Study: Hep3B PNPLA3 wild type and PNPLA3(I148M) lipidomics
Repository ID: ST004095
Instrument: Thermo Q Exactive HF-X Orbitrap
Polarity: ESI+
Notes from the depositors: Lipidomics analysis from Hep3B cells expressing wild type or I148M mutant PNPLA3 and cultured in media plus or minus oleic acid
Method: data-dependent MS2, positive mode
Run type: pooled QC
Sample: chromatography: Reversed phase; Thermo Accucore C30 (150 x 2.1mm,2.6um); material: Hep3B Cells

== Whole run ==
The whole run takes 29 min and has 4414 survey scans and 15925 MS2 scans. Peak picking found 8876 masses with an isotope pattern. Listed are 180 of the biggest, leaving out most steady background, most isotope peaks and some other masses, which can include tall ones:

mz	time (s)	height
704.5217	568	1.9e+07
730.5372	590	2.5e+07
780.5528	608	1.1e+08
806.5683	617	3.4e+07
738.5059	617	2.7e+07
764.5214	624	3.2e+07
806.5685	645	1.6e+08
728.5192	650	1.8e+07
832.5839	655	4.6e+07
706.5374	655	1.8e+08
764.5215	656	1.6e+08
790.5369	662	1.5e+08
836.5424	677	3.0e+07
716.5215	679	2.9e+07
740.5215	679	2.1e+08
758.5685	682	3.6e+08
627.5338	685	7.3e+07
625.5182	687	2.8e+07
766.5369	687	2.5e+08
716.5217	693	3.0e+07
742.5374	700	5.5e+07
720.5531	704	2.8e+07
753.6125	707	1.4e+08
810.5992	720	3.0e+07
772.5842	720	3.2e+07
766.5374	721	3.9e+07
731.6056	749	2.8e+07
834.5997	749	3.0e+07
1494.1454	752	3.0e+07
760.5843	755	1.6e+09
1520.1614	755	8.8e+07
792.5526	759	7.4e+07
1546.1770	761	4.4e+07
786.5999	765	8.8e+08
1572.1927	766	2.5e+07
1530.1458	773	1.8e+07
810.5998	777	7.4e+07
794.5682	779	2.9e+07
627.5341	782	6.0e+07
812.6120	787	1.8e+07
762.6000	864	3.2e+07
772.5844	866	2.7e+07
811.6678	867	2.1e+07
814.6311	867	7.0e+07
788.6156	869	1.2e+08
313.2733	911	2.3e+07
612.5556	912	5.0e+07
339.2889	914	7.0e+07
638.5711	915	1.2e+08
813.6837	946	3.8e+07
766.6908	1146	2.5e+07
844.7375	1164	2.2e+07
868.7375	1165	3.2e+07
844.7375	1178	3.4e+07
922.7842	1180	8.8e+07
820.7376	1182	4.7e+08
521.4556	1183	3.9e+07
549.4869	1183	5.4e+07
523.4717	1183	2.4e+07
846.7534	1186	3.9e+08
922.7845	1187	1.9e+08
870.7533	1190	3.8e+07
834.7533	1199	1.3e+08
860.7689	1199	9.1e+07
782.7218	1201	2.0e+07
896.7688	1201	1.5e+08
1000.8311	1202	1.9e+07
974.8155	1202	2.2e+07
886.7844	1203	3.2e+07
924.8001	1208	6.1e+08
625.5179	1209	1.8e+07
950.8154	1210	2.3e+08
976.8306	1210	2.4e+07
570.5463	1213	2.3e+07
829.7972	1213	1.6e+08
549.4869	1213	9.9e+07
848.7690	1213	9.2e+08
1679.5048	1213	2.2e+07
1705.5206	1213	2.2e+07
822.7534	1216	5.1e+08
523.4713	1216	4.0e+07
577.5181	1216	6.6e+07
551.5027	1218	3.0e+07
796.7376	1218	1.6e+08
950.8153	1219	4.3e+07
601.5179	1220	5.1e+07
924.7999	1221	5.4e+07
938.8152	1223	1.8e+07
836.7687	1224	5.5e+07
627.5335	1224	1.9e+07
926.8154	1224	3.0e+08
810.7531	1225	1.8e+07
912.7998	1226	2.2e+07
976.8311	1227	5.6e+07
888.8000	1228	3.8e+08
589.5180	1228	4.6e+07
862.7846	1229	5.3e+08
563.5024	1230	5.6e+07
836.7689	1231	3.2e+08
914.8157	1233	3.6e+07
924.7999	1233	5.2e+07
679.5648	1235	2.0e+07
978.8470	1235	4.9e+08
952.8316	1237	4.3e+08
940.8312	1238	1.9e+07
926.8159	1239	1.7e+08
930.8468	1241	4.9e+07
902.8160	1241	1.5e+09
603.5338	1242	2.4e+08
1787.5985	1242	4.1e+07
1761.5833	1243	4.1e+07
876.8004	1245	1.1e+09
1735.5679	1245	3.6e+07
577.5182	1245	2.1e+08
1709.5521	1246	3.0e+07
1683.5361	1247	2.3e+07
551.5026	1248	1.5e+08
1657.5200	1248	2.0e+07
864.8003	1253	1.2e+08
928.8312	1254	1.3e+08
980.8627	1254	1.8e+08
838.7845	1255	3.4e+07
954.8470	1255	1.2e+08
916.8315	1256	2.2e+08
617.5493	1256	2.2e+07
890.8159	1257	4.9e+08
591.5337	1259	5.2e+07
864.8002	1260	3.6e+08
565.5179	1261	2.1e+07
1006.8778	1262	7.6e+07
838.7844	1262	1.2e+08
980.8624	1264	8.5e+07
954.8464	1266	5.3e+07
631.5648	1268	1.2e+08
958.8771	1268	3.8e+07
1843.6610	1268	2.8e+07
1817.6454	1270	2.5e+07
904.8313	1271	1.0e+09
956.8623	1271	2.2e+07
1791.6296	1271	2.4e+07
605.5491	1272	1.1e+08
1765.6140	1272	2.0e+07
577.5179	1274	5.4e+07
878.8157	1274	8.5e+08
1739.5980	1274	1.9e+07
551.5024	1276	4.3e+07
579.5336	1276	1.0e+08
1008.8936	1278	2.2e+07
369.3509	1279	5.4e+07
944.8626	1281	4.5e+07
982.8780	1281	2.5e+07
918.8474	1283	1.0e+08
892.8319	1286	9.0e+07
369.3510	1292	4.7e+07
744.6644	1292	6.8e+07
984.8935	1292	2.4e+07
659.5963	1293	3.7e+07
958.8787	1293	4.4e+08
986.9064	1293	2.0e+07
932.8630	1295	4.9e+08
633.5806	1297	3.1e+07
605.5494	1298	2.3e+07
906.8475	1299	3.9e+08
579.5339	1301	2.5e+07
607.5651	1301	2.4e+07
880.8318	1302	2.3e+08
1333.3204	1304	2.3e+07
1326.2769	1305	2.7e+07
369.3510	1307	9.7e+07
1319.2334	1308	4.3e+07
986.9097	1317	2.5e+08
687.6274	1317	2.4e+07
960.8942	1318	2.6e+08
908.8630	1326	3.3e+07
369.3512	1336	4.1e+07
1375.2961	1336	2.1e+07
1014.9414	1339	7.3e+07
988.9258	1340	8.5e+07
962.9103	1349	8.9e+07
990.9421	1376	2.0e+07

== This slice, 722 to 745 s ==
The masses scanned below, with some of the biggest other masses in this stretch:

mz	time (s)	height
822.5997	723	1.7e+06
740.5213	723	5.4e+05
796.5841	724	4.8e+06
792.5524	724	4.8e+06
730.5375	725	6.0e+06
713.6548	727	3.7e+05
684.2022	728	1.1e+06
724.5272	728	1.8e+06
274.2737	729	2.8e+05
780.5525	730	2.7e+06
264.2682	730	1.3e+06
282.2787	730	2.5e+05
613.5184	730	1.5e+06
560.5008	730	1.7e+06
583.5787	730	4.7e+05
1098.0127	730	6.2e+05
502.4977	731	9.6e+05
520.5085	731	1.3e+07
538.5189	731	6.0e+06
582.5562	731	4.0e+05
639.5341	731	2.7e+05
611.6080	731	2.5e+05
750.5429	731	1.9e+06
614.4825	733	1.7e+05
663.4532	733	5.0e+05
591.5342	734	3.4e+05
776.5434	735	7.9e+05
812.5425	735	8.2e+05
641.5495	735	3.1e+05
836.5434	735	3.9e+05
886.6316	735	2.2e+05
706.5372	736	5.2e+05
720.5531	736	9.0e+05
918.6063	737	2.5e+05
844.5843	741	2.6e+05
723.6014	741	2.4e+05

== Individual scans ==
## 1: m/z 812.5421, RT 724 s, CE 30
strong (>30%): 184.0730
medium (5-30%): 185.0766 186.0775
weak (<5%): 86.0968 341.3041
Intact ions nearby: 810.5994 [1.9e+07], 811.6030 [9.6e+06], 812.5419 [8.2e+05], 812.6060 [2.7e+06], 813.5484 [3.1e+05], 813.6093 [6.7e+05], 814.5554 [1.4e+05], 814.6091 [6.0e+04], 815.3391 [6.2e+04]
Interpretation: [M+H]+ of PS 38:4, C44H78NO10P. Confidence 0.91.
Annotated peaks: 86.0968 C5H12N+; 184.0730 C5H15NO4P+

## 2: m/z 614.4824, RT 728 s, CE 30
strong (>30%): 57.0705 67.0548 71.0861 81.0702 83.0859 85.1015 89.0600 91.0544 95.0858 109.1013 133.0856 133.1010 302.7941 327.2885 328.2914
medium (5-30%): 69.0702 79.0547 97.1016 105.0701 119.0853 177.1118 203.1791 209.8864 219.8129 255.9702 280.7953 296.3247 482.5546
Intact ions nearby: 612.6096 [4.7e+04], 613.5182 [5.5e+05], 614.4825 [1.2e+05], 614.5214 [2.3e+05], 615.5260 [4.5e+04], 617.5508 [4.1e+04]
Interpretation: Ion C31H68NO10+, likely [M+NH4]+ of C31H64O10; structure open. Confidence 0.70. Class: Organooxygen compounds. This scan alone may not settle the call. The spectrum may be mixed.
Candidates for C31H64O10 [M+NH4]+, with the chance of each: CCCCCCCCCCCCCOCCOCCOCCOCCOCCOCCOCCOCCOCCO 0.27; CCCCCCCCOCCOCCOCCOCCOCCOCCOCCOCCOCCOCCCCC 0.04; other 0.69
Annotated peaks: 57.0705 C4H9+; 67.0548 C5H7+; 69.0702 C5H9+; 71.0861 C5H11+; 79.0547 C6H7+; 81.0702 C6H9+; 83.0859 C6H11+; 85.1015 C6H13+; 89.0600 C4H9O2+; 91.0544 C7H7+; 95.0858 C7H11+; 97.1016 C7H13+; 105.0701 C8H9+; 109.1013 C8H13+; 119.0853 C9H11+; 133.0856 C6H13O3+; 133.1010 C10H13+; 177.1118 C8H17O4+; 203.1791 C15H23+

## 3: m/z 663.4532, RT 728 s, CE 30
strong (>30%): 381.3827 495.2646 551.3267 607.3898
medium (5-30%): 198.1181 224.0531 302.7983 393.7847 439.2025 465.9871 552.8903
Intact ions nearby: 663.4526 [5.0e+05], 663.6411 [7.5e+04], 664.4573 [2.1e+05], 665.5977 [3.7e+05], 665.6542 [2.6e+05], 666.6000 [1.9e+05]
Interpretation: Ion formula probably C42H64O4P+. This scan alone may not settle the call.

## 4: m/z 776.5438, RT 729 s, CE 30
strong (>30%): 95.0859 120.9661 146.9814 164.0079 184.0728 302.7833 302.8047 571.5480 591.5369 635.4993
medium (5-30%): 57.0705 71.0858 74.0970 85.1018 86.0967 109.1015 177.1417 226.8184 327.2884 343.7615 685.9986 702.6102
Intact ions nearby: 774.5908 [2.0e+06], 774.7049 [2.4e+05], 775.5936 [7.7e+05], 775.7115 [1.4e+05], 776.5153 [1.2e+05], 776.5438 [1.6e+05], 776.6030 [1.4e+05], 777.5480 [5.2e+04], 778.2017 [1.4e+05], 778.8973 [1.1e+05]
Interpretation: Ion formula probably C41H79NO10P+. The spectrum may be mixed.

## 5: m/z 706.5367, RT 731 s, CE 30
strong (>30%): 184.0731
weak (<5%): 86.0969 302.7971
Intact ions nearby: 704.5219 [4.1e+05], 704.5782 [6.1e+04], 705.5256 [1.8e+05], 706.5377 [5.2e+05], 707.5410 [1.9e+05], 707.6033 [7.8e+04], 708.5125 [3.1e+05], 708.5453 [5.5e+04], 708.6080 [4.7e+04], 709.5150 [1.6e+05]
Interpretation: [M+H]+ of PC 30:0, C38H76NO8P (rule-based lipid annotation).
Annotated peaks: 184.0731 C5H15NO4P+

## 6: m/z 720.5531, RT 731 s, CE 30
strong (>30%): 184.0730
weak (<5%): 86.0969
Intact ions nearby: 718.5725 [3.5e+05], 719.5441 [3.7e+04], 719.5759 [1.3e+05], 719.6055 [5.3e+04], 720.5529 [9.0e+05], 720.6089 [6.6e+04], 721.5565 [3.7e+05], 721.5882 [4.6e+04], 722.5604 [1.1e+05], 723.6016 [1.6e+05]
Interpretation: phosphatidylcholine; PC 31:0; C39H78NO8P; [M+H]+.
Annotated peaks: 86.0969 C5H12N+; 184.0730 C5H15NO4P+

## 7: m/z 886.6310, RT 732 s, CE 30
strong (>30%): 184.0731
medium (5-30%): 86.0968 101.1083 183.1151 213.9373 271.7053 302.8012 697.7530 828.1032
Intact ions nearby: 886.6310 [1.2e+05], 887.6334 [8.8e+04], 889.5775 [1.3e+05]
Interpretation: Lipid: PC 44:8 (C52H88NO8P, [M+H]+).
Annotated peaks: 86.0968 C5H12N+; 183.1151 C7H20O3P+; 184.0731 C5H15NO4P+

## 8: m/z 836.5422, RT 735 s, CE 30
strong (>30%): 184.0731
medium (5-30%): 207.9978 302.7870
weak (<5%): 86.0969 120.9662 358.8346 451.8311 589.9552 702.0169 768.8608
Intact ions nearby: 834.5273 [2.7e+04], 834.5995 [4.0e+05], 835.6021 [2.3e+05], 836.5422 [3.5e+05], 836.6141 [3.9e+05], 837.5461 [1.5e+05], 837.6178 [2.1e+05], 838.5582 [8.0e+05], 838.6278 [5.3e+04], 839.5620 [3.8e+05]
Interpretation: Ion C46H79NO10P+, likely [M+H]+ of C46H78NO10P; structure open. Confidence 0.85. Class: Glycerophospholipids. The spectrum may be mixed.
Annotated peaks: 86.0969 C5H12N+; 184.0731 C5H15NO4P+

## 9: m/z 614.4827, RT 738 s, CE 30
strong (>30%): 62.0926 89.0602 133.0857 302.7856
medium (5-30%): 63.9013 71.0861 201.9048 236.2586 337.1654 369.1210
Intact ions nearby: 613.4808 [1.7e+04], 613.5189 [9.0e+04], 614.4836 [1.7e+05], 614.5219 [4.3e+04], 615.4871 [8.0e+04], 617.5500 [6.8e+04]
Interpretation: Ion C31H68NO10+, likely [M+NH4]+ of C31H64O10; structure open. Confidence 0.75. Class: Organooxygen compounds.
Candidates for C31H64O10 [M+NH4]+, with the chance of each: CCCCCCCCCCCCCOCCOCCOCCOCCOCCOCCOCCOCCOCCO 0.43; CCCCCCCCOCCOCCOCCOCCOCCOCCOCCOCCOCCOCCCCC 0.06; other 0.51
Annotated peaks: 71.0861 C5H11+; 89.0602 C4H9O2+; 133.0857 C6H13O3+

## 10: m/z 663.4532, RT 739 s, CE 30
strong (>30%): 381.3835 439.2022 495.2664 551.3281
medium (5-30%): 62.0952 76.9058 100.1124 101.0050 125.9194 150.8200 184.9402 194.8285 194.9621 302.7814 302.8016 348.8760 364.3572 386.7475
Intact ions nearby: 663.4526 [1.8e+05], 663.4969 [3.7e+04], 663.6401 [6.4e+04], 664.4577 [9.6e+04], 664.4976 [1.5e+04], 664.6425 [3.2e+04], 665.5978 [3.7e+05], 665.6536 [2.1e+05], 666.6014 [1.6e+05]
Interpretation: Ion C42H64O4P+, likely [M+H]+ of C42H63O4P; structure open.

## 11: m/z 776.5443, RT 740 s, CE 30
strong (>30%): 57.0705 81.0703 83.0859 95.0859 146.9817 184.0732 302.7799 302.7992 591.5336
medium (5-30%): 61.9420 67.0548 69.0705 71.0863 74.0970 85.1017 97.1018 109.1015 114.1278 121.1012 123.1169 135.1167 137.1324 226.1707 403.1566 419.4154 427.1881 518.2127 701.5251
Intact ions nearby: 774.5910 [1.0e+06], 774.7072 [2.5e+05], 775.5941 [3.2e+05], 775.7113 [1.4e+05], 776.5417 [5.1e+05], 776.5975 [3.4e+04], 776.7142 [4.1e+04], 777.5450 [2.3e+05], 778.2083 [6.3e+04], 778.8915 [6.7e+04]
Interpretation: Ion formula probably C41H79NO10P+. This scan alone may not settle the call. Confidence 0.70.
Annotated peaks: 57.0705 C4H9+; 67.0548 C5H7+; 69.0705 C5H9+; 71.0863 C5H11+; 74.0970 C4H12N+; 81.0703 C6H9+; 83.0859 C6H11+; 85.1017 C6H13+; 95.0859 C7H11+; 97.1018 C7H13+; 109.1015 C8H13+; 114.1278 C7H16N+; 121.1012 C9H13+; 123.1169 C9H15+; 135.1167 C10H15+; 137.1324 C10H17+; 184.0732 C5H15NO4P+

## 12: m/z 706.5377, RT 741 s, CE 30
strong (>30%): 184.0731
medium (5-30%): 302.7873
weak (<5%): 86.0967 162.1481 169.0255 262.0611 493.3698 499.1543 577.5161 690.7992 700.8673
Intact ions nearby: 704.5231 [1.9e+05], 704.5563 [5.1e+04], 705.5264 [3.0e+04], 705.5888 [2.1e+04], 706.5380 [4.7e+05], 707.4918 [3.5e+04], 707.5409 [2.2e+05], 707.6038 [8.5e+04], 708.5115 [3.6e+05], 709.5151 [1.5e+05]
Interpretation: phosphatidylcholine; PC 30:0; C38H76NO8P; [M+H]+.
Annotated peaks: 86.0967 C5H12N+; 184.0731 C5H15NO4P+

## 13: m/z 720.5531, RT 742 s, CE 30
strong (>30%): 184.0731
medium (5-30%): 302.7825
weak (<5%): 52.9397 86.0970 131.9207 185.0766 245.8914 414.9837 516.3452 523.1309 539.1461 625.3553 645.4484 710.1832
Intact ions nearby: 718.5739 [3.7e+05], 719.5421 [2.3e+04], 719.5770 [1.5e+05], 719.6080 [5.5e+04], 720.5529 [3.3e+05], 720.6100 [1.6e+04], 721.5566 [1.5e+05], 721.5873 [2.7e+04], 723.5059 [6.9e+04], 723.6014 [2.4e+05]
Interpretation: Fragments are those of a phosphatidylcholine. Mass fits PC 31:0, C39H78NO8P, as [M+H]+.
Annotated peaks: 184.0731 C5H15NO4P+

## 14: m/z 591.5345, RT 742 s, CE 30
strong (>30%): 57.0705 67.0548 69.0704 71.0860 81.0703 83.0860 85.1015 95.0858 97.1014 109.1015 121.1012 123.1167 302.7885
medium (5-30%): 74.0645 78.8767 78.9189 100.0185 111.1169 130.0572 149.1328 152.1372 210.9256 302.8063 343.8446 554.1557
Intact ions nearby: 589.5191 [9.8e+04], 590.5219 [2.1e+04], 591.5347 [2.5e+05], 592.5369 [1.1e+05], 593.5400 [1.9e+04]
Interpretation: Ion formula probably C38H71O4+. Confidence 0.74.
Annotated peaks: 57.0705 C4H9+; 67.0548 C5H7+; 69.0704 C5H9+; 71.0860 C5H11+; 81.0703 C6H9+; 83.0860 C6H11+; 85.1015 C6H13+; 95.0858 C7H11+; 97.1014 C7H13+; 109.1015 C8H13+; 111.1169 C8H15+; 121.1012 C9H13+; 123.1167 C9H15+; 149.1328 C11H17+

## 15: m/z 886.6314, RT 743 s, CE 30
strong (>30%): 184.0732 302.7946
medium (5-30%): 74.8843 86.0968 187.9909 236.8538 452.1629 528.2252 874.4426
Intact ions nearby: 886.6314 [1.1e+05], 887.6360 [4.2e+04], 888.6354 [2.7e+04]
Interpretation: Lipid: PC 44:8 (C52H88NO8P, [M+H]+).
Annotated peaks: 86.0968 C5H12N+; 184.0732 C5H15NO4P+; 452.1629 C25H27NO5P+

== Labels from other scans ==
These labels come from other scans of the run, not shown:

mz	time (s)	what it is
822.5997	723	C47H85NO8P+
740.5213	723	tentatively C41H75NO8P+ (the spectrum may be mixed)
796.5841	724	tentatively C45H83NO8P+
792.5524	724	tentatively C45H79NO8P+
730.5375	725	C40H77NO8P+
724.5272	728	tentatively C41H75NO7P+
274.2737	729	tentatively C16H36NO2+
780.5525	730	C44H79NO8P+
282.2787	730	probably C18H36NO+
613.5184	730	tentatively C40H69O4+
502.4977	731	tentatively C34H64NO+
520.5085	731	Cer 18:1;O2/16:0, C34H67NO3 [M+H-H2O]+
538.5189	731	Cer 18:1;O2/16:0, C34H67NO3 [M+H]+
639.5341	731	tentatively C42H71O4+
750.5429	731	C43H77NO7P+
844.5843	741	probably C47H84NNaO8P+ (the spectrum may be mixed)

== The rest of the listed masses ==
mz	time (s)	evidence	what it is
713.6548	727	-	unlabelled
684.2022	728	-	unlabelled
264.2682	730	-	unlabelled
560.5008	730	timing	probably [M+Na]+ of the molecule that gives 538.5189 (Cer 18:1;O2/16:0)
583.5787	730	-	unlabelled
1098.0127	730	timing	probably [2M+Na]+ of the molecule that gives 538.5189 (Cer 18:1;O2/16:0)
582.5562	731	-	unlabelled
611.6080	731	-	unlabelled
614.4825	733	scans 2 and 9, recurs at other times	probably C31H64O10 [M+NH4]+ (the spectrum may be mixed) (perhaps background, or a peak's tail)
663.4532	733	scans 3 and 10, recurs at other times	probably C42H63O4P [M+H]+ (perhaps background, or a peak's tail)
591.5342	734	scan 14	tentatively C38H71O4+
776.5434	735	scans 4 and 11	tentatively C41H79NO10P+ (the spectrum may be mixed)
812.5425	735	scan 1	PS 38:4, C44H78NO10P [M+H]+
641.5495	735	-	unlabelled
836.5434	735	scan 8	probably C46H78NO10P [M+H]+ (the spectrum may be mixed)
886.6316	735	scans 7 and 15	PC 44:8, C52H88NO8P [M+H]+
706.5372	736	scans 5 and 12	PC 30:0, C38H76NO8P [M+H]+
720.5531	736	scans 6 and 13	PC 31:0, C39H78NO8P [M+H]+
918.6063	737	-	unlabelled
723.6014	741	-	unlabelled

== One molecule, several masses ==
- At 731 s, 3 masses probably come from one molecule, Cer 18:1;O2/16:0 (C34H67NO3): 538.5189 [M+H]+, 560.5008 [M+Na]+ and 1098.0127 [2M+Na]+.